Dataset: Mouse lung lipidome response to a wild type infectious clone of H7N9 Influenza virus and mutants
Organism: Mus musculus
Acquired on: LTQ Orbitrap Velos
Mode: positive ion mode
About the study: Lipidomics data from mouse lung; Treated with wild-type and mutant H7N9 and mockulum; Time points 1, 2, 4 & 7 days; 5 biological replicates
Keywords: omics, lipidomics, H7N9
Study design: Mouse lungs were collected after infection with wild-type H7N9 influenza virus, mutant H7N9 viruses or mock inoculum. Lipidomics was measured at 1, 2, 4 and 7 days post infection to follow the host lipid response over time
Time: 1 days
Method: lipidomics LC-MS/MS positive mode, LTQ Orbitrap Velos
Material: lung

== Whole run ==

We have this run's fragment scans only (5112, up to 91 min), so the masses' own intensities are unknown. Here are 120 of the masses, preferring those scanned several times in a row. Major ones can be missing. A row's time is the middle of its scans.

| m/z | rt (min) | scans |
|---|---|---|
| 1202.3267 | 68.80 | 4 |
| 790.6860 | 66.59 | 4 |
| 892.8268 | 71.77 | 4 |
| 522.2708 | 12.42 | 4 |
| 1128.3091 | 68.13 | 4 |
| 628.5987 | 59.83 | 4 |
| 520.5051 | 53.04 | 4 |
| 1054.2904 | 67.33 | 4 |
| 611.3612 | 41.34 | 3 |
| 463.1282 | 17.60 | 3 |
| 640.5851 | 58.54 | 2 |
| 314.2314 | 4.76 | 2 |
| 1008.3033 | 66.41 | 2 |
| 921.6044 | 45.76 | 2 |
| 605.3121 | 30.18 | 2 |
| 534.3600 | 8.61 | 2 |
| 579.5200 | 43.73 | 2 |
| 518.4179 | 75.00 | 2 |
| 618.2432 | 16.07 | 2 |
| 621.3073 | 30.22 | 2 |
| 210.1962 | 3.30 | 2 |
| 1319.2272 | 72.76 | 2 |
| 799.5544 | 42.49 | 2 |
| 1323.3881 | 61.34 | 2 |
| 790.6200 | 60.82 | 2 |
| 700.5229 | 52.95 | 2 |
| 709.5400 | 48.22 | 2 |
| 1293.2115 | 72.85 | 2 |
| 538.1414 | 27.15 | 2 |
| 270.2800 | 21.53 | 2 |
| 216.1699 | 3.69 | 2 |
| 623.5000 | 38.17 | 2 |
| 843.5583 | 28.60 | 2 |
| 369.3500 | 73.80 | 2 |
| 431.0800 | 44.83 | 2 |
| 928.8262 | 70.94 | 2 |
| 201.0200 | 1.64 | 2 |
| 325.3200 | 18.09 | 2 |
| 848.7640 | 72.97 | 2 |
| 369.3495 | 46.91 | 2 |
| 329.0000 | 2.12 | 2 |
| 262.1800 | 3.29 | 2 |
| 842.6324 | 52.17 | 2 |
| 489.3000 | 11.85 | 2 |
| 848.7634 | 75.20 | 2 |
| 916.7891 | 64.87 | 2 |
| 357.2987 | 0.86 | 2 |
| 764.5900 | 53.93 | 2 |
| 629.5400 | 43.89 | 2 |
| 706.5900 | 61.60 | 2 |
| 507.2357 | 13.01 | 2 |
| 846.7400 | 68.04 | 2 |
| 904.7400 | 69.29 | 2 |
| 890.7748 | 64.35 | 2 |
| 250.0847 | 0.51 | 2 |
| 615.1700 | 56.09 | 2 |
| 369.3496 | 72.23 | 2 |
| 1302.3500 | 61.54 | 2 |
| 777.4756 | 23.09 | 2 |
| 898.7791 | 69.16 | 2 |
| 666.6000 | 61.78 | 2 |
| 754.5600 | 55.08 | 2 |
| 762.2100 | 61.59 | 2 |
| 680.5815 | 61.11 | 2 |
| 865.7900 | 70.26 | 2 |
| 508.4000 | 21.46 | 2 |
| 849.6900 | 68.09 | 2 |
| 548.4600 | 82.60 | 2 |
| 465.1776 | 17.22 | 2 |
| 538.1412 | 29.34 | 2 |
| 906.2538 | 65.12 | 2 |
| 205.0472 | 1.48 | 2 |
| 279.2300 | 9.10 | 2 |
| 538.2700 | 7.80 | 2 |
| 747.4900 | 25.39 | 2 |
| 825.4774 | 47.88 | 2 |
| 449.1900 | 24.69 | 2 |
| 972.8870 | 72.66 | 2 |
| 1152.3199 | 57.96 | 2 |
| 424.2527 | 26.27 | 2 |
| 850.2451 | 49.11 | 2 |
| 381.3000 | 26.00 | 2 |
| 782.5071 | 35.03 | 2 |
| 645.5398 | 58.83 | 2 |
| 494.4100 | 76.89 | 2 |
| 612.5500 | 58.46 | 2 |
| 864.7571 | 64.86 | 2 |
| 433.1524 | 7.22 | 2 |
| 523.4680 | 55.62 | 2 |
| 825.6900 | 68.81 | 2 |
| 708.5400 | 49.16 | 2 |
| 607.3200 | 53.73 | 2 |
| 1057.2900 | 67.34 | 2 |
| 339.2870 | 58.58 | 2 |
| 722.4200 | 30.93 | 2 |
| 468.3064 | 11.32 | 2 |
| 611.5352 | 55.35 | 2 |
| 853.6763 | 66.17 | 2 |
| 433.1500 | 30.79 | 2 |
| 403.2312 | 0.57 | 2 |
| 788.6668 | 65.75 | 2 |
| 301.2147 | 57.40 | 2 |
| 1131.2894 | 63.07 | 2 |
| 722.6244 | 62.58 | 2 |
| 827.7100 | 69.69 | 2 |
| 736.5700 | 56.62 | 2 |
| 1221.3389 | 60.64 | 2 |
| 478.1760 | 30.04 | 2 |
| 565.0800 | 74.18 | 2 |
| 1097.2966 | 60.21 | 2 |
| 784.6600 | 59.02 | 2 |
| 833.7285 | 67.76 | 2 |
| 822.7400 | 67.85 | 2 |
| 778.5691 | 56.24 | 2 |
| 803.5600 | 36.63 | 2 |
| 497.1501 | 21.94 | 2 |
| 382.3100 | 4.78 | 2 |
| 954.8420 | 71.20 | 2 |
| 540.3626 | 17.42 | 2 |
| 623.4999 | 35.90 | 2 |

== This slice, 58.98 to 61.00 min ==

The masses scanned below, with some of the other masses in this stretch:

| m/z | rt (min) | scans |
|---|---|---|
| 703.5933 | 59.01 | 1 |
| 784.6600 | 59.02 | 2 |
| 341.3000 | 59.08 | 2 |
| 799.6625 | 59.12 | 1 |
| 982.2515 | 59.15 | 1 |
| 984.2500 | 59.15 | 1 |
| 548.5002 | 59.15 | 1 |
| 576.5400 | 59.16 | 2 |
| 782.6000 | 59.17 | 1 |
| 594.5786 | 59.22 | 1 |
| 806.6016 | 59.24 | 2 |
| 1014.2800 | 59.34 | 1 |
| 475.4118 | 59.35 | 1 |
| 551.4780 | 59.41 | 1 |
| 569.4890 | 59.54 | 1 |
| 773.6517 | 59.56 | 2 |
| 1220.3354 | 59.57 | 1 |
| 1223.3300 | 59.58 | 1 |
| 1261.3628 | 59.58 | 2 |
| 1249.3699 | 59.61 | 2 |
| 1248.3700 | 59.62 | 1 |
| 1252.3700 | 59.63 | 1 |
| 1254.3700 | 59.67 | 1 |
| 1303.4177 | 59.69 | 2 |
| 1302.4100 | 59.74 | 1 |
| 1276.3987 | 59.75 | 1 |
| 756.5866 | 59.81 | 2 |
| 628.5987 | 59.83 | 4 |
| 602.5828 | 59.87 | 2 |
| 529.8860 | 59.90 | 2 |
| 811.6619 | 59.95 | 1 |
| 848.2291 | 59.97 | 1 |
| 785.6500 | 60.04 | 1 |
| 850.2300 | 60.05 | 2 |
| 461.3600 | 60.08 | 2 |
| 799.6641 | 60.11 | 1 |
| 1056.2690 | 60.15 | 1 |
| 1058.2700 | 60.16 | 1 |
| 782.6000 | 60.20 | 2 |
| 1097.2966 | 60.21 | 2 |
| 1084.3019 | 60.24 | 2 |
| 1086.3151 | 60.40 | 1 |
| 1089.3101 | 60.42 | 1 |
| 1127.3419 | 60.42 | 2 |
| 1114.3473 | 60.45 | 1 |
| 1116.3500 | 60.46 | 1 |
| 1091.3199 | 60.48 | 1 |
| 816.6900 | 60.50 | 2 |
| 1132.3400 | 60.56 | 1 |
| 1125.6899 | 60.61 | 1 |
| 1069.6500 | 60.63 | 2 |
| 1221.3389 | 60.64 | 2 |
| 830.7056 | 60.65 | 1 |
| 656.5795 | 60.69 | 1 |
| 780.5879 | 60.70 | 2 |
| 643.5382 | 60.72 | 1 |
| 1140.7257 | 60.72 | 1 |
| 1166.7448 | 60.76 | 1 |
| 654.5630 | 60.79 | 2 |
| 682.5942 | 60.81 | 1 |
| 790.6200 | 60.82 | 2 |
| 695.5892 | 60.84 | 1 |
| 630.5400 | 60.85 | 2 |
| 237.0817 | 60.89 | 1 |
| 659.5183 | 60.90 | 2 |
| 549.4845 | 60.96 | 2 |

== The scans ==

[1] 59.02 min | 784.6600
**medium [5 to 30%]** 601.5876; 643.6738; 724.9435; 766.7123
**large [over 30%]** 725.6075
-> Ion formula C46H90NO8+; adduct and structure open. A better scan would help confirm this. Some main peaks are unassigned, so the spectrum may be mixed.

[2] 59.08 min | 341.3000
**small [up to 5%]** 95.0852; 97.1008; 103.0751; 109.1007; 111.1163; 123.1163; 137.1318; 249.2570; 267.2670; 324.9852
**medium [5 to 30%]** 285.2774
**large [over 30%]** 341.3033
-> By mass alone: 137.1318 C10H17+, 123.1163 C9H15+, 111.1163 C8H15+, 109.1007 C8H13+, 103.0751 C5H11O2+, 97.1008 C7H13+, 95.0852 C7H11+.

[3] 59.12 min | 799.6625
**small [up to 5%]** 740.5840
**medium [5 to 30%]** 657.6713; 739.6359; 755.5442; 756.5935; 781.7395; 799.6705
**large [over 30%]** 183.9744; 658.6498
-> Ion formula probably C46H92N2O6P+. A better scan would help confirm this.

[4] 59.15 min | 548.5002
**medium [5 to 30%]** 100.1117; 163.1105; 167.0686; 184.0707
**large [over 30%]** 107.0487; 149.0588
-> [M+NH4]+ of C35H62O3; probably Irganox 1076, CCCCCCCCCCCCCCCCCCOC(=O)CCc1cc(C(C)(C)C)c(O)c(C(C)(C)C)c1 or a near isomer. Estimated probability 0.89. Class: Fatty Acyls.
Peak assignments: 107.0487 C7H7O+ | 149.0588 C9H9O2+ | 163.1105 C11H15O+ | 167.0686 C9H11O3+
Ranked candidates for C35H62O3 [M+NH4]+: 0.39 Irganox 1076, CCCCCCCCCCCCCCCCCCOC(=O)CCc1cc(C(C)(C)C)c(O)c(C(C)(C)C)c1 | 0.61 something else

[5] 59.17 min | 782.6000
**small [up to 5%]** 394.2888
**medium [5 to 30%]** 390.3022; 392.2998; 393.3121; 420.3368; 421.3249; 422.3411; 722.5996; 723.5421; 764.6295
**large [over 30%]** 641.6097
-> A weak lead: PE 40:2, C45H86NO8P, [M+H-H2O]+. A better scan would help confirm this. Estimated probability 0.67.
Peak assignments: 422.3411 C29H44NO+

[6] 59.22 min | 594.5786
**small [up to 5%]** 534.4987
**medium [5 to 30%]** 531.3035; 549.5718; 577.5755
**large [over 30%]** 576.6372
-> Ion formula probably C38H76NO3+. A better scan would help confirm this. Some main peaks are unassigned, so the spectrum may be mixed.

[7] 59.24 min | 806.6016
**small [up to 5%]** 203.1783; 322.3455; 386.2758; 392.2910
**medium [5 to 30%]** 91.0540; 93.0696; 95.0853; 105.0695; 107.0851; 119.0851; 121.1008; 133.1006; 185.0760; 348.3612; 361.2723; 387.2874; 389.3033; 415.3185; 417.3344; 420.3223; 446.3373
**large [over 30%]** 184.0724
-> Ion formula probably C47H85NO7P+. Estimated probability 0.69.
Peak assignments: 91.0540 C7H7+ | 93.0696 C7H9+ | 95.0853 C7H11+ | 105.0695 C8H9+ | 107.0851 C8H11+ | 119.0851 C9H11+ | 121.1008 C9H13+ | 133.1006 C10H13+ | 184.0724 C5H15NO4P+ | 203.1783 C15H23+ | 322.3455 C22H44N+ | 348.3612 C24H46N+ | 361.2723 C23H37O3+ | 387.2874 C25H39O3+ | 389.3033 C25H41O3+ | 392.2910 C20H43NO4P+ | 415.3185 C27H43O3+ | 417.3344 C27H45O3+ | 446.3373 C24H49NO4P+

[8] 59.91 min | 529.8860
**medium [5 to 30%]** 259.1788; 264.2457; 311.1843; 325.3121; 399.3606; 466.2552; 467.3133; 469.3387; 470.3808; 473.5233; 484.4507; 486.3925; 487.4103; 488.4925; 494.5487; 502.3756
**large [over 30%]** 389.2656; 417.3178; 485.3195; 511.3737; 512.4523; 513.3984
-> Reads as inorganic or metal-containing ion. A better scan would help confirm this. Estimated probability 0.78.

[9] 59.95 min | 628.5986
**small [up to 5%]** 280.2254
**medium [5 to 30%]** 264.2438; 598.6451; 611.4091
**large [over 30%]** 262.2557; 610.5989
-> Ion formula C42H78NO2+; adduct and structure open. A better scan would help confirm this. Some main peaks are unassigned, so the spectrum may be mixed.

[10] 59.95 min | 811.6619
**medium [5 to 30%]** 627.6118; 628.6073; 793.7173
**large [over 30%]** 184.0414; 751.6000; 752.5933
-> A weak lead: SM 42:3;O2, C47H91N2O6P, [M+H]+. This ion alone may not settle the call. Estimated probability 0.58.
Peak assignments: 751.6000 C45H84O6P+ (C2H8N2 lost) | 752.5933 C44H83NO6P+ (C3H9N lost)

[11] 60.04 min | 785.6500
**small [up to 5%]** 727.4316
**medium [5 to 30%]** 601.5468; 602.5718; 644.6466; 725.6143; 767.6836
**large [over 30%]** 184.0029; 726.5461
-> Ion formula probably C45H90N2O6P+. A better scan would help confirm this. Some main peaks are unassigned, so the spectrum may be mixed.

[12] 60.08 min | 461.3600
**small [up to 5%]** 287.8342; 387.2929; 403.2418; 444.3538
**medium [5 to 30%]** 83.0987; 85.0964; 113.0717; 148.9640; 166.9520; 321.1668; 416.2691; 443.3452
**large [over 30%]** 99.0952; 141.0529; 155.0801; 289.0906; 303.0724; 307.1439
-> Ion formula C29H49O4+; adduct and structure open. A better scan would help confirm this. Some main peaks are unassigned, so the spectrum may be mixed.

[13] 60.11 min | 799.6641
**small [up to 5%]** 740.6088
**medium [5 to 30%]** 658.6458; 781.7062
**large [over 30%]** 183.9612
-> Ion formula probably C46H92N2O6P+. A better scan would help confirm this. Some main peaks are unassigned, so the spectrum may be mixed.

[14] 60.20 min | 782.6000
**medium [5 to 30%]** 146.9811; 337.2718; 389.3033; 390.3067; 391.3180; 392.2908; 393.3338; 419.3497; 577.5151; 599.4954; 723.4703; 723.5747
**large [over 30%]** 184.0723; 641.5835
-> Ion formula probably C45H85NO7P+. A better scan would help confirm this. Estimated probability 0.76.
Peak assignments: 184.0723 C5H15NO4P+ | 337.2718 C21H37O3+ | 389.3033 C25H41O3+ | 391.3180 C25H43O3+ | 392.2908 C20H43NO4P+ | 393.3338 C25H45O3+ | 419.3497 C27H47O3+ | 577.5151 C37H69O4+ | 641.5835 C43H77O3+

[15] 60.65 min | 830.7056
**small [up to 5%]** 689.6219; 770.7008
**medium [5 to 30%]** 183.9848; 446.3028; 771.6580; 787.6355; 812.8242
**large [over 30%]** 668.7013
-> Likely the lipid SM 42:2;O2 (C47H93N2O6P, [M+NH4]+). This ion alone may not settle the call. Estimated probability 0.81.
Peak assignments: 668.7013 C42H90N3O2+ | 771.6580 C46H92O6P+ (CH5N3 lost)

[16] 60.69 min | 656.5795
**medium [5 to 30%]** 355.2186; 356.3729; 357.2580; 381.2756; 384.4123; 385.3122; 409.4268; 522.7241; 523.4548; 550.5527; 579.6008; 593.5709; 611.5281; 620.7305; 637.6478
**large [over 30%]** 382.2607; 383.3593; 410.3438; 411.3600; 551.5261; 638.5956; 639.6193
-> Ion formula probably C39H78NO6+.

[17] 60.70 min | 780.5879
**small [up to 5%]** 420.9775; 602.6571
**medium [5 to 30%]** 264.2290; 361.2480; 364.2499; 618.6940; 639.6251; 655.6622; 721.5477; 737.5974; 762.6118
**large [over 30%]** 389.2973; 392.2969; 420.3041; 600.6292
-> Ion formula probably C45H83NO7P+. A better scan would help confirm this.

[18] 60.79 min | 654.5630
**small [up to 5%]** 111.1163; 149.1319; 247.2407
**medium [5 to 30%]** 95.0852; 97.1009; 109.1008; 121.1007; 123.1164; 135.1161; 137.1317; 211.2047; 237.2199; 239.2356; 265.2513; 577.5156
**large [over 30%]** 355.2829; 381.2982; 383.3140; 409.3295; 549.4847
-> Ion formula probably C39H76NO6+.
Peak assignments: 95.0852 C7H11+ | 97.1009 C7H13+ | 109.1008 C8H13+ | 111.1163 C8H15+ | 121.1007 C9H13+ | 123.1164 C9H15+ | 135.1161 C10H15+ | 137.1317 C10H17+ | 149.1319 C11H17+ | 211.2047 C14H27O+ | 237.2199 C16H29O+ | 239.2356 C16H31O+ | 247.2407 C18H31+ | 265.2513 C18H33O+ | 355.2829 C21H39O4+ | 381.2982 C23H41O4+ | 383.3140 C23H43O4+ | 409.3295 C25H45O4+ | 549.4847 C35H65O4+ | 577.5156 C37H69O4+ (C2H7NO2 lost)

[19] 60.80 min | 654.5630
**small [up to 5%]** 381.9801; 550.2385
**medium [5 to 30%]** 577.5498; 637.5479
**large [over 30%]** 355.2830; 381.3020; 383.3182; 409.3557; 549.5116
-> Ion formula probably C39H76NO6+.

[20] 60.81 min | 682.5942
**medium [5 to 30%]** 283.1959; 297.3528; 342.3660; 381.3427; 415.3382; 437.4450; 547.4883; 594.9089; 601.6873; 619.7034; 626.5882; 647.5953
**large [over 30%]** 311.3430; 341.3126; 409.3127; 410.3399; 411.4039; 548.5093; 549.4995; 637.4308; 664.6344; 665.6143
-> Ion formula probably C41H80NO6+. A better scan would help confirm this.

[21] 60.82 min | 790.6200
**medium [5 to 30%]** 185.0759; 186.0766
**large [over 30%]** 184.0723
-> A weak lead: PC 36:1, C44H86NO8P, [M+H]+. What was isolated is the M+2 isotope of that ion. Estimated probability 0.56.

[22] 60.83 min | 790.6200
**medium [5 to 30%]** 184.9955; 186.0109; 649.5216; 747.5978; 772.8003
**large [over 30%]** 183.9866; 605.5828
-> Ion formula probably C44H87NO8P+. What was isolated is the M+2 isotope of that ion.

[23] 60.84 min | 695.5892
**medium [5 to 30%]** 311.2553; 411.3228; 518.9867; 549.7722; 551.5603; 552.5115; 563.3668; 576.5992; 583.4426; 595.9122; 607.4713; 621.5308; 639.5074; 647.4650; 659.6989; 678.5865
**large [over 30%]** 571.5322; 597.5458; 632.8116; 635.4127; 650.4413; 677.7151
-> Ion formula probably C41H79N2O6+. This ion alone may not settle the call.

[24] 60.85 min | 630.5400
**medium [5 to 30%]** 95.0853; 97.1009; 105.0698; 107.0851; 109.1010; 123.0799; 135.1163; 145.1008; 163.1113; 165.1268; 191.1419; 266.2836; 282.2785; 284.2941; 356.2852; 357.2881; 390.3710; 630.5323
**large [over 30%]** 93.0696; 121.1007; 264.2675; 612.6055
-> By mass alone: 165.1268 C11H17O+, 163.1113 C11H15O+, 145.1008 C11H13+, 135.1163 C10H15+, 123.0799 C8H11O+, 121.1007 C9H13+, 109.1010 C8H13+, 107.0851 C8H11+, 105.0698 C8H9+, 97.1009 C7H13+, 95.0853 C7H11+, 93.0696 C7H9+.

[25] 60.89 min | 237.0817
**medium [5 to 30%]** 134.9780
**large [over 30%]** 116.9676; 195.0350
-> Reads as inorganic or metal-containing ion. Estimated probability 0.93.

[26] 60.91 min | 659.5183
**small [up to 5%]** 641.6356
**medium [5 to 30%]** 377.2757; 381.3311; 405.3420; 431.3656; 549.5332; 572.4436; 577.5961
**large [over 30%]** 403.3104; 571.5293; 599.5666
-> Ion formula C39H72NaO6+; adduct and structure open. A better scan would help confirm this.

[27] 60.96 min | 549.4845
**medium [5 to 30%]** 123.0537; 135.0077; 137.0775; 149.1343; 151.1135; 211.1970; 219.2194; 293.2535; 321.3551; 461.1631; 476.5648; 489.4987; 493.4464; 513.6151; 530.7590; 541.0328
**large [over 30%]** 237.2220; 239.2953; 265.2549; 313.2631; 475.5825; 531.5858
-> Ion formula probably C35H65O4+.

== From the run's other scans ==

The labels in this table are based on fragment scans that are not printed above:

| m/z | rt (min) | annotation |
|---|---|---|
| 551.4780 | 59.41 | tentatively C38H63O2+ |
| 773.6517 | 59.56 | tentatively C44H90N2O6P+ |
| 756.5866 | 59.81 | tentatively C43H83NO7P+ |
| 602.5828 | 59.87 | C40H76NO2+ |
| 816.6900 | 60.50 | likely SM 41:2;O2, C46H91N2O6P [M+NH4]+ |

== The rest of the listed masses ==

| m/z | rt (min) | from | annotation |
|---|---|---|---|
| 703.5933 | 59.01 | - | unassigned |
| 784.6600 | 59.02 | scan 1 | probably C46H90NO8+ (the spectrum may be mixed) |
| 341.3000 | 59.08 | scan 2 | unassigned |
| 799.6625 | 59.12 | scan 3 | tentatively C46H92N2O6P+ |
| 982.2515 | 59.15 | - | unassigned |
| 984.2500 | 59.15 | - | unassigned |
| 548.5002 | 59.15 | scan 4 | likely Irganox 1076 or an isomer, C35H62O3 [M+NH4]+, usually a lab contaminant |
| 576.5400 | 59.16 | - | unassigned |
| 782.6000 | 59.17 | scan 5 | tentatively PE 40:2, C45H86NO8P [M+H-H2O]+ |
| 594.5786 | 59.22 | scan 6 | tentatively C38H76NO3+ (the spectrum may be mixed) |
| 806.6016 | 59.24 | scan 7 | tentatively C47H85NO7P+ |
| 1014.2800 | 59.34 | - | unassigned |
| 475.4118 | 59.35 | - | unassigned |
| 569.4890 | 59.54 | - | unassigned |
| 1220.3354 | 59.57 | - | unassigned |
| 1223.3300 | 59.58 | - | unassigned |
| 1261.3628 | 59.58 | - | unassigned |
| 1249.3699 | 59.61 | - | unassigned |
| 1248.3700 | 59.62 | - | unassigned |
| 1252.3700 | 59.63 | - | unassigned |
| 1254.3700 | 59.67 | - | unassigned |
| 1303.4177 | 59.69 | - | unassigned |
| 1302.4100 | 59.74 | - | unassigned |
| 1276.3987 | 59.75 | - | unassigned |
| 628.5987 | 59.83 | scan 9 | probably C42H78NO2+ (the spectrum may be mixed) |
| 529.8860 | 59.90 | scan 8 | probably an inorganic or metal-containing ion |
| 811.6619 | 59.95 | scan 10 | tentatively SM 42:3;O2, C47H91N2O6P [M+H]+ |
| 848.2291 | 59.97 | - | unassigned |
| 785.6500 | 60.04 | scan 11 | tentatively C45H90N2O6P+ (the spectrum may be mixed) |
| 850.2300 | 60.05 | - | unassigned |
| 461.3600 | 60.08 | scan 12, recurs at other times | probably C29H49O4+ (the spectrum may be mixed) (perhaps background, or a peak's tail) |
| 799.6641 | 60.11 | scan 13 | tentatively C46H92N2O6P+ (the spectrum may be mixed) |
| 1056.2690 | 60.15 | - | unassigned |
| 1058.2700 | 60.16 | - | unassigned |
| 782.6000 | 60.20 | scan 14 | tentatively C45H85NO7P+ |
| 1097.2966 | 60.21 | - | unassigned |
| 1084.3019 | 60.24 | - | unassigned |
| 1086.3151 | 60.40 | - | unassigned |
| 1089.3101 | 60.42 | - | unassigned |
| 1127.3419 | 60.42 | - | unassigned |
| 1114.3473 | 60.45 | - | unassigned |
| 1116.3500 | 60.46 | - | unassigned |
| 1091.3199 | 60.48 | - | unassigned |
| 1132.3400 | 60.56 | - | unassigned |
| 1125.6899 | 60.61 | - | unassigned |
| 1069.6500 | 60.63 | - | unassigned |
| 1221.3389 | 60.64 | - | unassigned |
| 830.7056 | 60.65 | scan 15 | likely SM 42:2;O2, C47H93N2O6P [M+NH4]+ |
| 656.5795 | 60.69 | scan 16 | tentatively C39H78NO6+ |
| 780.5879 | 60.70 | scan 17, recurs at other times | tentatively C45H83NO7P+ (perhaps background, or a peak's tail) |
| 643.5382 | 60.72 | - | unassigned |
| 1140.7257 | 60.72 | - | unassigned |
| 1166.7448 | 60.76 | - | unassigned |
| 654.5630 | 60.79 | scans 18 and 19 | tentatively C39H76NO6+ |
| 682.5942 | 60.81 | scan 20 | tentatively C41H80NO6+ |
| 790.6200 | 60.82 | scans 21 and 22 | perhaps an isotope peak of C44H87NO8P+ |
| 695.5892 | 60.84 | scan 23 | tentatively C41H79N2O6+ |
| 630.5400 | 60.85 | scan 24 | unassigned |
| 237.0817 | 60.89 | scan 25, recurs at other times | probably an inorganic or metal-containing ion (perhaps background, or a peak's tail) |
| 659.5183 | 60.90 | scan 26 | probably C39H72NaO6+ |
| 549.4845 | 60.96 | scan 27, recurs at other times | tentatively C35H65O4+ (perhaps background, or a peak's tail) |